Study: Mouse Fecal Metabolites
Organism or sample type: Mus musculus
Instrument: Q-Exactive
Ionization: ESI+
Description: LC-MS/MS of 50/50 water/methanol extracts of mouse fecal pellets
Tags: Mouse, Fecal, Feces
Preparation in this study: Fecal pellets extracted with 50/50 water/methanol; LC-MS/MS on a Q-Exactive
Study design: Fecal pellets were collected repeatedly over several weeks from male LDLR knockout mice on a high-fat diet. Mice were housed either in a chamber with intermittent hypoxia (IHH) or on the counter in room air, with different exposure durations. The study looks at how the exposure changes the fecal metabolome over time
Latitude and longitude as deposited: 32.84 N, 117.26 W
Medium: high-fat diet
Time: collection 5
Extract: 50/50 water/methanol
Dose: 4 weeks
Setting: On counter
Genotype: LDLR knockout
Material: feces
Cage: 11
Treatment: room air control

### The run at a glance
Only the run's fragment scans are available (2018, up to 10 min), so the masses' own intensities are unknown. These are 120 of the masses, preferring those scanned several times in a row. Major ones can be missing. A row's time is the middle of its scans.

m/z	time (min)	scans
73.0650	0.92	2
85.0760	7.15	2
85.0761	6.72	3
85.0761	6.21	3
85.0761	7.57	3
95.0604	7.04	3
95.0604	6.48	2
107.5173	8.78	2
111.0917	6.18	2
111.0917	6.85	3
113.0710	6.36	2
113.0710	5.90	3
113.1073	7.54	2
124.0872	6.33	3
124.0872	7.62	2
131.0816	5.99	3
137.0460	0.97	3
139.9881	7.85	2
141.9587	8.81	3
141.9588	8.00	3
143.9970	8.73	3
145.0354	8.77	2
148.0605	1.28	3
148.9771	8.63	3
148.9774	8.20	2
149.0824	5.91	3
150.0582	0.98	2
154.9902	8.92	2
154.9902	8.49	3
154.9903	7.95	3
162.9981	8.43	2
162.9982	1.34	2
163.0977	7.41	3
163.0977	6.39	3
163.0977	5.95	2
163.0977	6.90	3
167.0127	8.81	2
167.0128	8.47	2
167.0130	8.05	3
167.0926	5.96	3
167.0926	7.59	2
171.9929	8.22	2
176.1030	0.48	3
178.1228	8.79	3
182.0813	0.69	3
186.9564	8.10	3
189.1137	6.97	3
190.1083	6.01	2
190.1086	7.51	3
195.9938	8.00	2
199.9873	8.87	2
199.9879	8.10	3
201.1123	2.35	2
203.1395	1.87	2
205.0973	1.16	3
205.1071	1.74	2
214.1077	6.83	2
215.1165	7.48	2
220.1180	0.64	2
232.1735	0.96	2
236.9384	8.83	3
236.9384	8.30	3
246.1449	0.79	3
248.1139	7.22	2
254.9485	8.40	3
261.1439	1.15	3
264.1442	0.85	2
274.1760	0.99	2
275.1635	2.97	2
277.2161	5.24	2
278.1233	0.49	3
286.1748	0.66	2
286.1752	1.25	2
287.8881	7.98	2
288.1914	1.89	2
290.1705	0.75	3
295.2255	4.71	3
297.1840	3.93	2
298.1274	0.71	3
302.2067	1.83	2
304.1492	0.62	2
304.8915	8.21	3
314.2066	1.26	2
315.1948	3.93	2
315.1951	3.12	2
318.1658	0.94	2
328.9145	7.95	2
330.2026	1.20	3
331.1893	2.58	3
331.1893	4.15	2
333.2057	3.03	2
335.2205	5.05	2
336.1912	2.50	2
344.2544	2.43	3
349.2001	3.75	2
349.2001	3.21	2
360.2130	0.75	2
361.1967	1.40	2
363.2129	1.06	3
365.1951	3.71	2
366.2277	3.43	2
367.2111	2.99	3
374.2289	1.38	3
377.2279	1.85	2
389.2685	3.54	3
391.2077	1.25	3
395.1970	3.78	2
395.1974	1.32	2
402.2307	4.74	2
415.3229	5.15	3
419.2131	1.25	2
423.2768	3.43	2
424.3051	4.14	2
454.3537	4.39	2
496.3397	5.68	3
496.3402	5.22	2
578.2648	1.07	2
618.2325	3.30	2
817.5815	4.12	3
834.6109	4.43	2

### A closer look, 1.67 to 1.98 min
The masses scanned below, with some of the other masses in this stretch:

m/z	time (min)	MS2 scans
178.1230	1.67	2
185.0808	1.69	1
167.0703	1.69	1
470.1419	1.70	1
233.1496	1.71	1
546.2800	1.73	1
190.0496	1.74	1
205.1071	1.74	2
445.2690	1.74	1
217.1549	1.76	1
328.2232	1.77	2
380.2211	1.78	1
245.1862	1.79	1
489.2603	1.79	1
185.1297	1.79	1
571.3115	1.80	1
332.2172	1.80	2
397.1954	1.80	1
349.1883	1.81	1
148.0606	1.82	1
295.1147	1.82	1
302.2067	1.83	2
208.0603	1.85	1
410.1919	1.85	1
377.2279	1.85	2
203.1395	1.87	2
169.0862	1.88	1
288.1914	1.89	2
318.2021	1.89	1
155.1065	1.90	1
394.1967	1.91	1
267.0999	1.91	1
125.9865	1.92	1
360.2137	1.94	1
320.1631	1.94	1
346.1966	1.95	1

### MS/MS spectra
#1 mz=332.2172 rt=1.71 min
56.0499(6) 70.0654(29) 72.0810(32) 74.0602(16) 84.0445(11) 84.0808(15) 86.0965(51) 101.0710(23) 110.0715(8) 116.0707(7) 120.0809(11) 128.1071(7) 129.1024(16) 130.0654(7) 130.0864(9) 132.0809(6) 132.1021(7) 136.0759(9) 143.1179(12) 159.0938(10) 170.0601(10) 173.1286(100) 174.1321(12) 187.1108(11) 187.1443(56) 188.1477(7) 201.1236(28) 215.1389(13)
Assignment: Fragments: 201.1236 C9H17N2O3+, 187.1443 C9H19N2O2+, 173.1286 C8H17N2O2+, 86.0965 C5H12N+, 72.0810 C4H10N+, 70.0654 C4H8N+. Likely formula C15H29N3O5 ([M+H]+, ion C15H30N3O5+). Estimated probability 0.95.
Ranked candidates for C15H29N3O5 [M+H]+:
  0.20 Thr-Val-Leu, CC(C)CC(NC(=O)C(NC(=O)C(N)C(C)O)C(C)C)C(=O)O
  0.14 Thr-Val-Ile, CCC(C)C(NC(=O)C(NC(=O)C(N)C(C)O)C(C)C)C(=O)O
  0.66 other

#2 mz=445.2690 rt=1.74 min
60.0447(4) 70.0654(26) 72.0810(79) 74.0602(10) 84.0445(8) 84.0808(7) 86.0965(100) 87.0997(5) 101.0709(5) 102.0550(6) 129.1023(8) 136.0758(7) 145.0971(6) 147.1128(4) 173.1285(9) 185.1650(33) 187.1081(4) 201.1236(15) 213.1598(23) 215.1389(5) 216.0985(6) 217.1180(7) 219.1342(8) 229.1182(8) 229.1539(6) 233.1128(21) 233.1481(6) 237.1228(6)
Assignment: Ion formula probably C20H37N4O7+. This ion alone may not settle the call. Estimated probability 0.67.

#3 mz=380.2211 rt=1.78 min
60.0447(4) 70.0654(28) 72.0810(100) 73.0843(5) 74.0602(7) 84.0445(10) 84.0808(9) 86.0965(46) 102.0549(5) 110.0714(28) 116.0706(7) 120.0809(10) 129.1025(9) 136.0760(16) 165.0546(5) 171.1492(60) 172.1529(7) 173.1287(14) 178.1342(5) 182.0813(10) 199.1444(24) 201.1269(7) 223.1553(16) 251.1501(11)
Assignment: [M+H]+ of C19H29N3O5; a weak lead is Val-Val-Tyr, CC(C)C(N)C(=O)NC(C(=O)NC(Cc1ccc(O)cc1)C(=O)O)C(C)C or something close to it. Estimated probability 0.57. Class: Polypeptides.

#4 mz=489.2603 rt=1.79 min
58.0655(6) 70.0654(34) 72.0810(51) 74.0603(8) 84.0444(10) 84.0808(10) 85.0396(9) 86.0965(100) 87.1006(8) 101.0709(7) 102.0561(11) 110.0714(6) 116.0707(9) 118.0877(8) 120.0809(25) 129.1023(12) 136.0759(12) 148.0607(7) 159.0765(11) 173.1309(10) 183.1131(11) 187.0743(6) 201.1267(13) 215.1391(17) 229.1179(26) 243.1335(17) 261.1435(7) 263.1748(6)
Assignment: Low-mass fragments fit 120.0809 C8H10N+, 102.0561 C4H8NO2+, 86.0965 C5H12N+, 72.0810 C4H10N+, 70.0654 C4H8N+. Often a marker: 120.0809 (phenylalanine immonium), 86.0965 (leucine or isoleucine immonium), 70.0654 (proline immonium); isomers are possible. Formula candidates: C26H37N2O7+, score 0.12. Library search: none.

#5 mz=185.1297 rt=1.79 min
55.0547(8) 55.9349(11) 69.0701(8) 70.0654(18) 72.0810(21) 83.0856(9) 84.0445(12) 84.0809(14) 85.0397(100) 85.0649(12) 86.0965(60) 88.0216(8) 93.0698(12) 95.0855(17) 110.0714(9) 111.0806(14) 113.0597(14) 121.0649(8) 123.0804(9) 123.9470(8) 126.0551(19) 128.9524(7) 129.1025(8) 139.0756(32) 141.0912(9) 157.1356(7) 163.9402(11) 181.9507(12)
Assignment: Ion formula probably C9H17N2O2+. A better scan would help confirm this. Estimated probability 0.80.

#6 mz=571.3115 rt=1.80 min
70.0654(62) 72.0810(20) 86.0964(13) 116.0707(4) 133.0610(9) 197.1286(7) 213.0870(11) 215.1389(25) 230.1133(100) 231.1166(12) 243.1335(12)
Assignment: Low-mass fragments fit 86.0964 C5H12N+, 72.0810 C4H10N+, 70.0654 C4H8N+. Often a marker: 70.0654 (proline immonium); isomers are possible. No formula scored well. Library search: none.

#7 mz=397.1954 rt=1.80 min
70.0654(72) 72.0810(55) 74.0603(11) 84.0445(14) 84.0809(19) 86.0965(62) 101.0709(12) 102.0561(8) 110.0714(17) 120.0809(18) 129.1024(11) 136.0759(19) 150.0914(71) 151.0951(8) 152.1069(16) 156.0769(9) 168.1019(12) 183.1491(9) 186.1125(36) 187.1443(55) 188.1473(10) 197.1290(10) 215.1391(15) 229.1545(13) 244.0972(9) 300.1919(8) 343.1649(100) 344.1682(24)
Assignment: Neutral losses: 3 H2O to 343.1649. Peaks explained: 343.1649 C19H23N2O4+, 150.0914 C9H12NO+, 70.0654 C4H8N+. Likely formula C19H28N2O7 ([M+H]+, ion C19H29N2O7+). Estimated probability 0.90.

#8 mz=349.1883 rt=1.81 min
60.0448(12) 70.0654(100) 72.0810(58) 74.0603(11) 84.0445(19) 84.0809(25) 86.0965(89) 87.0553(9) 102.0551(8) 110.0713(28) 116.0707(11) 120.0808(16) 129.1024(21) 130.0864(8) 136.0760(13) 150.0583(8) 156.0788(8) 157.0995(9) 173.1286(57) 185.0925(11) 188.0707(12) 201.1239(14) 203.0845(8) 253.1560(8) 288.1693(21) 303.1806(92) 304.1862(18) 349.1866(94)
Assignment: Low-mass fragments fit 86.0965 C5H12N+, 84.0809 C5H10N+, 84.0445 C4H6NO+, 72.0810 C4H10N+, 70.0654 C4H8N+. Often a marker: 86.0965 (leucine or isoleucine immonium), 84.0809 (lysine or pipecolate immonium), 84.0445 (glutamate or glutamine fragment); isomers are possible. Formula candidates: C17H25N4O4+, score 0.21. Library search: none.

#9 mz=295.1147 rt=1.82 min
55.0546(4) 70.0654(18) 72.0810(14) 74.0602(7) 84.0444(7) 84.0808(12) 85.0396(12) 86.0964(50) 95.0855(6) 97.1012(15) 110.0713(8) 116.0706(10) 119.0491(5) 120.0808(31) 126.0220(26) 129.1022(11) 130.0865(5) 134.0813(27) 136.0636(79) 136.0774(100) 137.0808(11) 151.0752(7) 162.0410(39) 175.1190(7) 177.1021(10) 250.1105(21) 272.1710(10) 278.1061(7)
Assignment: Fragments: 162.0410 C6H4N5O+, 134.0813 C5H12NO3+, 120.0808 C8H10N+, 86.0964 C5H12N+. Ion formula probably C11H15N6O4+. Estimated probability 0.54.

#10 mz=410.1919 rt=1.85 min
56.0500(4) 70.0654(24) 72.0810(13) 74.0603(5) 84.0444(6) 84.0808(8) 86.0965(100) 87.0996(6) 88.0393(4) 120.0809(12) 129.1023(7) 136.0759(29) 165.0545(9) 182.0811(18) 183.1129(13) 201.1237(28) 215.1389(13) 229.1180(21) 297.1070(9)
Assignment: Peaks explained: 229.1180 C10H17N2O4+, 201.1237 C9H17N2O3+, 182.0811 C9H12NO3+, 136.0759 C8H10NO+, 86.0965 C5H12N+, 70.0654 C4H8N+. [M+H]+ of C19H27N3O7; a weak lead is Ile-Asp-Tyr, CCC(C)C(N)C(=O)NC(CC(=O)O)C(=O)NC(Cc1ccc(O)cc1)C(=O)O or something close to it. Estimated probability 0.52. Class: Polypeptides.
Ranked candidates for C19H27N3O7 [M+H]+:
  0.37 Ile-Asp-Tyr, CCC(C)C(N)C(=O)NC(CC(=O)O)C(=O)NC(Cc1ccc(O)cc1)C(=O)O
  0.08 Leu-Asp-Tyr, CC(C)CC(N)C(=O)NC(CC(=O)O)C(=O)NC(Cc1ccc(O)cc1)C(=O)O
  0.55 other

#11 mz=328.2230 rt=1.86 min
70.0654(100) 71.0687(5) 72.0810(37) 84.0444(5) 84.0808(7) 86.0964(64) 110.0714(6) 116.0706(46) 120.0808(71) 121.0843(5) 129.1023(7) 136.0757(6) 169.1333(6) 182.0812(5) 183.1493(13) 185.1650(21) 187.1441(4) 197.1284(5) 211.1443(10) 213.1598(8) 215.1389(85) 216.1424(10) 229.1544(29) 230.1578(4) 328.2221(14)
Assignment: Likely formula C16H29N3O4 ([M+H]+, ion C16H30N3O4+). Estimated probability 1.00.
Ranked candidates for C16H29N3O4 [M+H]+:
  0.09 Ile-Val-Pro, CCC(C)C(N)C(=O)NC(C(=O)N1CCCC1C(=O)O)C(C)C
  0.07 Ile-Pro-Val, CCC(C)C(N)C(=O)N1CCCC1C(=O)NC(C(=O)O)C(C)C
  0.03 Val-Ile-Pro, CCC(C)C(NC(=O)C(N)C(C)C)C(=O)N1CCCC1C(=O)O
  0.81 other

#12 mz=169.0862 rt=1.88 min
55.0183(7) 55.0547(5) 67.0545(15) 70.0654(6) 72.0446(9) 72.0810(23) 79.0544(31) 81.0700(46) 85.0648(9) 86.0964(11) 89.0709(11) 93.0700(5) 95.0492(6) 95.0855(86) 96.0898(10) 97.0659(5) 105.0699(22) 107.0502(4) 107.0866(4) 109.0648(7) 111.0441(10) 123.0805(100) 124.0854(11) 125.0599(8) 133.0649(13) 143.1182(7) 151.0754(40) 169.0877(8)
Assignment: Neutral losses: H2O to 151.0754, CH2O2 to 123.0805, CH2O2 + H2O to 105.0699, C2H2O3 to 95.0855. Low-mass fragments fit 105.0699 C8H9+, 95.0855 C7H11+, 81.0700 C6H9+, 79.0544 C6H7+, 67.0545 C5H7+. No formula scored well. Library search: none.

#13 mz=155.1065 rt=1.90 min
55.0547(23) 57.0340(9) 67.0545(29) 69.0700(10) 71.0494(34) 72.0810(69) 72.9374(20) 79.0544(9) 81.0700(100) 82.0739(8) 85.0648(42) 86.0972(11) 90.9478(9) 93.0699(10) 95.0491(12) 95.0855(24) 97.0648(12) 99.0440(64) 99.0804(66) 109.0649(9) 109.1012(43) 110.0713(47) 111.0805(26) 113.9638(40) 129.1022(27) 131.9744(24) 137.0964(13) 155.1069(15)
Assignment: Neutral losses: H2O to 137.0964, CH2O2 to 109.1012, C4H8 to 99.0440, C2H4O2 to 95.0855. Low-mass fragments fit 109.1012 C8H13+, 95.0855 C7H11+, 81.0700 C6H9+, 67.0545 C5H7+, 55.0547 C4H7+. No formula scored well. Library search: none.

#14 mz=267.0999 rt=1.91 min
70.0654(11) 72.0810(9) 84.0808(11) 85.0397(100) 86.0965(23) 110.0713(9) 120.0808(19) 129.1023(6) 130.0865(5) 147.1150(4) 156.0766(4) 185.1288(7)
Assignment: Low-mass fragments fit 120.0808 C8H10N+, 86.0965 C5H12N+, 85.0397 C3H5N2O+, 84.0808 C5H10N+, 70.0654 C4H8N+. Often a marker: 120.0808 (phenylalanine immonium), 86.0965 (leucine or isoleucine immonium); isomers are possible. Formula candidates: C12H16ClN4O+, score 0.15. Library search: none.

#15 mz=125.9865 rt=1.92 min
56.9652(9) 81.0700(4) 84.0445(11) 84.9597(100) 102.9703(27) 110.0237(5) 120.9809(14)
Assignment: Reads as calcium adduct ion (CaC3H4NO2+). Estimated probability 0.65.

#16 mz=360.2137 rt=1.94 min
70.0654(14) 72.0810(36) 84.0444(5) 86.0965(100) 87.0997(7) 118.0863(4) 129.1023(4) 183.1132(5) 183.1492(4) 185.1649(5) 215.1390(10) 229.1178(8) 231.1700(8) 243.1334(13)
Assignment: Peaks explained: 86.0965 C5H12N+, 72.0810 C4H10N+. [M+H]+ of C16H29N3O6; a weak lead is Ile-Glu-Val, CCC(C)C(N)C(=O)NC(CCC(=O)O)C(=O)NC(C(=O)O)C(C)C or something close to it. Estimated probability 0.52.
Ranked candidates for C16H29N3O6 [M+H]+:
  0.43 Ile-Glu-Val, CCC(C)C(N)C(=O)NC(CCC(=O)O)C(=O)NC(C(=O)O)C(C)C
  0.09 Leu-Glu-Val, CC(C)CC(N)C(=O)NC(CCC(=O)O)C(=O)NC(C(=O)O)C(C)C
  0.48 other

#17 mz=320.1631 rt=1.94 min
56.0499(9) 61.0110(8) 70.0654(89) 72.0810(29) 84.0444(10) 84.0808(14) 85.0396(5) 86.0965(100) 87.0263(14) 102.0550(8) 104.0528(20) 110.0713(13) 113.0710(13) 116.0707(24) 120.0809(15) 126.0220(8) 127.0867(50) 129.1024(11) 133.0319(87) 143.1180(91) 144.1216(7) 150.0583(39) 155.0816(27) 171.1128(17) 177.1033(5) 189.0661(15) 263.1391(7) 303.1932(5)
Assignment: Assigned product ions: 143.1180 C7H15N2O+, 127.0867 C6H11N2O+, 86.0965 C5H12N+, 70.0654 C4H8N+. Ion formula probably C16H22N3O4+. Estimated probability 0.72.
Ranked candidates for C16H21N3O4 [M+H]+:
  0.13 Pro-Gly-Phe, O=C(CNC(=O)C1CCCN1)NC(Cc1ccccc1)C(=O)O
  0.08 Phe-Pro-Gly, NC(Cc1ccccc1)C(=O)N1CCCC1C(=O)NCC(=O)O
  0.06 Gly-Pro-Phe, NCC(=O)N1CCCC1C(=O)NC(Cc1ccccc1)C(=O)O
  0.73 other

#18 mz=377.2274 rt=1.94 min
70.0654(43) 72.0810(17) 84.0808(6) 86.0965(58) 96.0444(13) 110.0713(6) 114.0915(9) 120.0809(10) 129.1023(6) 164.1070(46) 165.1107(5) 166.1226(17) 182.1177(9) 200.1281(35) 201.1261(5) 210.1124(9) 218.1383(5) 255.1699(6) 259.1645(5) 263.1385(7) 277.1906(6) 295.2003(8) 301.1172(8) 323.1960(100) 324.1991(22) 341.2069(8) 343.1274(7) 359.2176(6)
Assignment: Neutral losses: 3 H2O to 323.1960. Fragment formulas: 323.1960 C17H27N2O4+, 164.1070 C10H14NO+, 86.0965 C5H12N+, 70.0654 C4H8N+. Likely formula C17H32N2O7 ([M+H]+, ion C17H33N2O7+). Estimated probability 0.89.

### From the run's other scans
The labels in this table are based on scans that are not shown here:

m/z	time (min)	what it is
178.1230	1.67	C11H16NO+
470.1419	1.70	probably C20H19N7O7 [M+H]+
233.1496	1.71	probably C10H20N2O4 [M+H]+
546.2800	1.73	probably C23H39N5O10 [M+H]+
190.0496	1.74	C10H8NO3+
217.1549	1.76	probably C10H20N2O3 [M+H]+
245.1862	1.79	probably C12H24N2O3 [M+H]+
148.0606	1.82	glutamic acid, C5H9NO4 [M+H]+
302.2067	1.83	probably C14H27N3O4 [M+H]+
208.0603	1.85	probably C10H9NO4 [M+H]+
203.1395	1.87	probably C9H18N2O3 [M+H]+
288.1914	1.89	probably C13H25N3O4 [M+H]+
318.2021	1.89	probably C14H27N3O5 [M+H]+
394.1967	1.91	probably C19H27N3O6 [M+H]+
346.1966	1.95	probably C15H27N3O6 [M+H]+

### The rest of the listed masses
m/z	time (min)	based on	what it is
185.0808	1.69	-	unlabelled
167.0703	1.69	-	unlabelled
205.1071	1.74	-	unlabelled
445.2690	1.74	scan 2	tentatively C20H37N4O7+
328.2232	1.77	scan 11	probably C16H29N3O4 [M+H]+
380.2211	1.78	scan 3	tentatively Val-Val-Tyr or an isomer, C19H29N3O5 [M+H]+
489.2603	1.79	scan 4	unlabelled
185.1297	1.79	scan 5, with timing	probably [M+H-H2O]+ of the molecule that gives 203.1395 (C9H18N2O3)
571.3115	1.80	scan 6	unlabelled
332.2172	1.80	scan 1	probably C15H29N3O5 [M+H]+
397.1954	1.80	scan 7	probably C19H28N2O7 [M+H]+
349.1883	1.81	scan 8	unlabelled
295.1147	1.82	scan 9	tentatively C11H15N6O4+
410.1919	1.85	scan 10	tentatively Ile-Asp-Tyr or an isomer, C19H27N3O7 [M+H]+
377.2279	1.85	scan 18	probably C17H32N2O7 [M+H]+
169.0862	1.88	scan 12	unlabelled
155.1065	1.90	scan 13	unlabelled
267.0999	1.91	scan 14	unlabelled
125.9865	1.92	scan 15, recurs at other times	probably a calcium adduct ion (perhaps background, or a peak's tail)
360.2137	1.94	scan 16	tentatively Ile-Glu-Val or an isomer, C16H29N3O6 [M+H]+
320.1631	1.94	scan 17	tentatively C16H22N3O4+

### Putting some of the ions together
- At 1.87 min, 2 masses probably come from one molecule, C9H18N2O3: 203.1395 [M+H]+ and 185.1297 [M+H-H2O]+.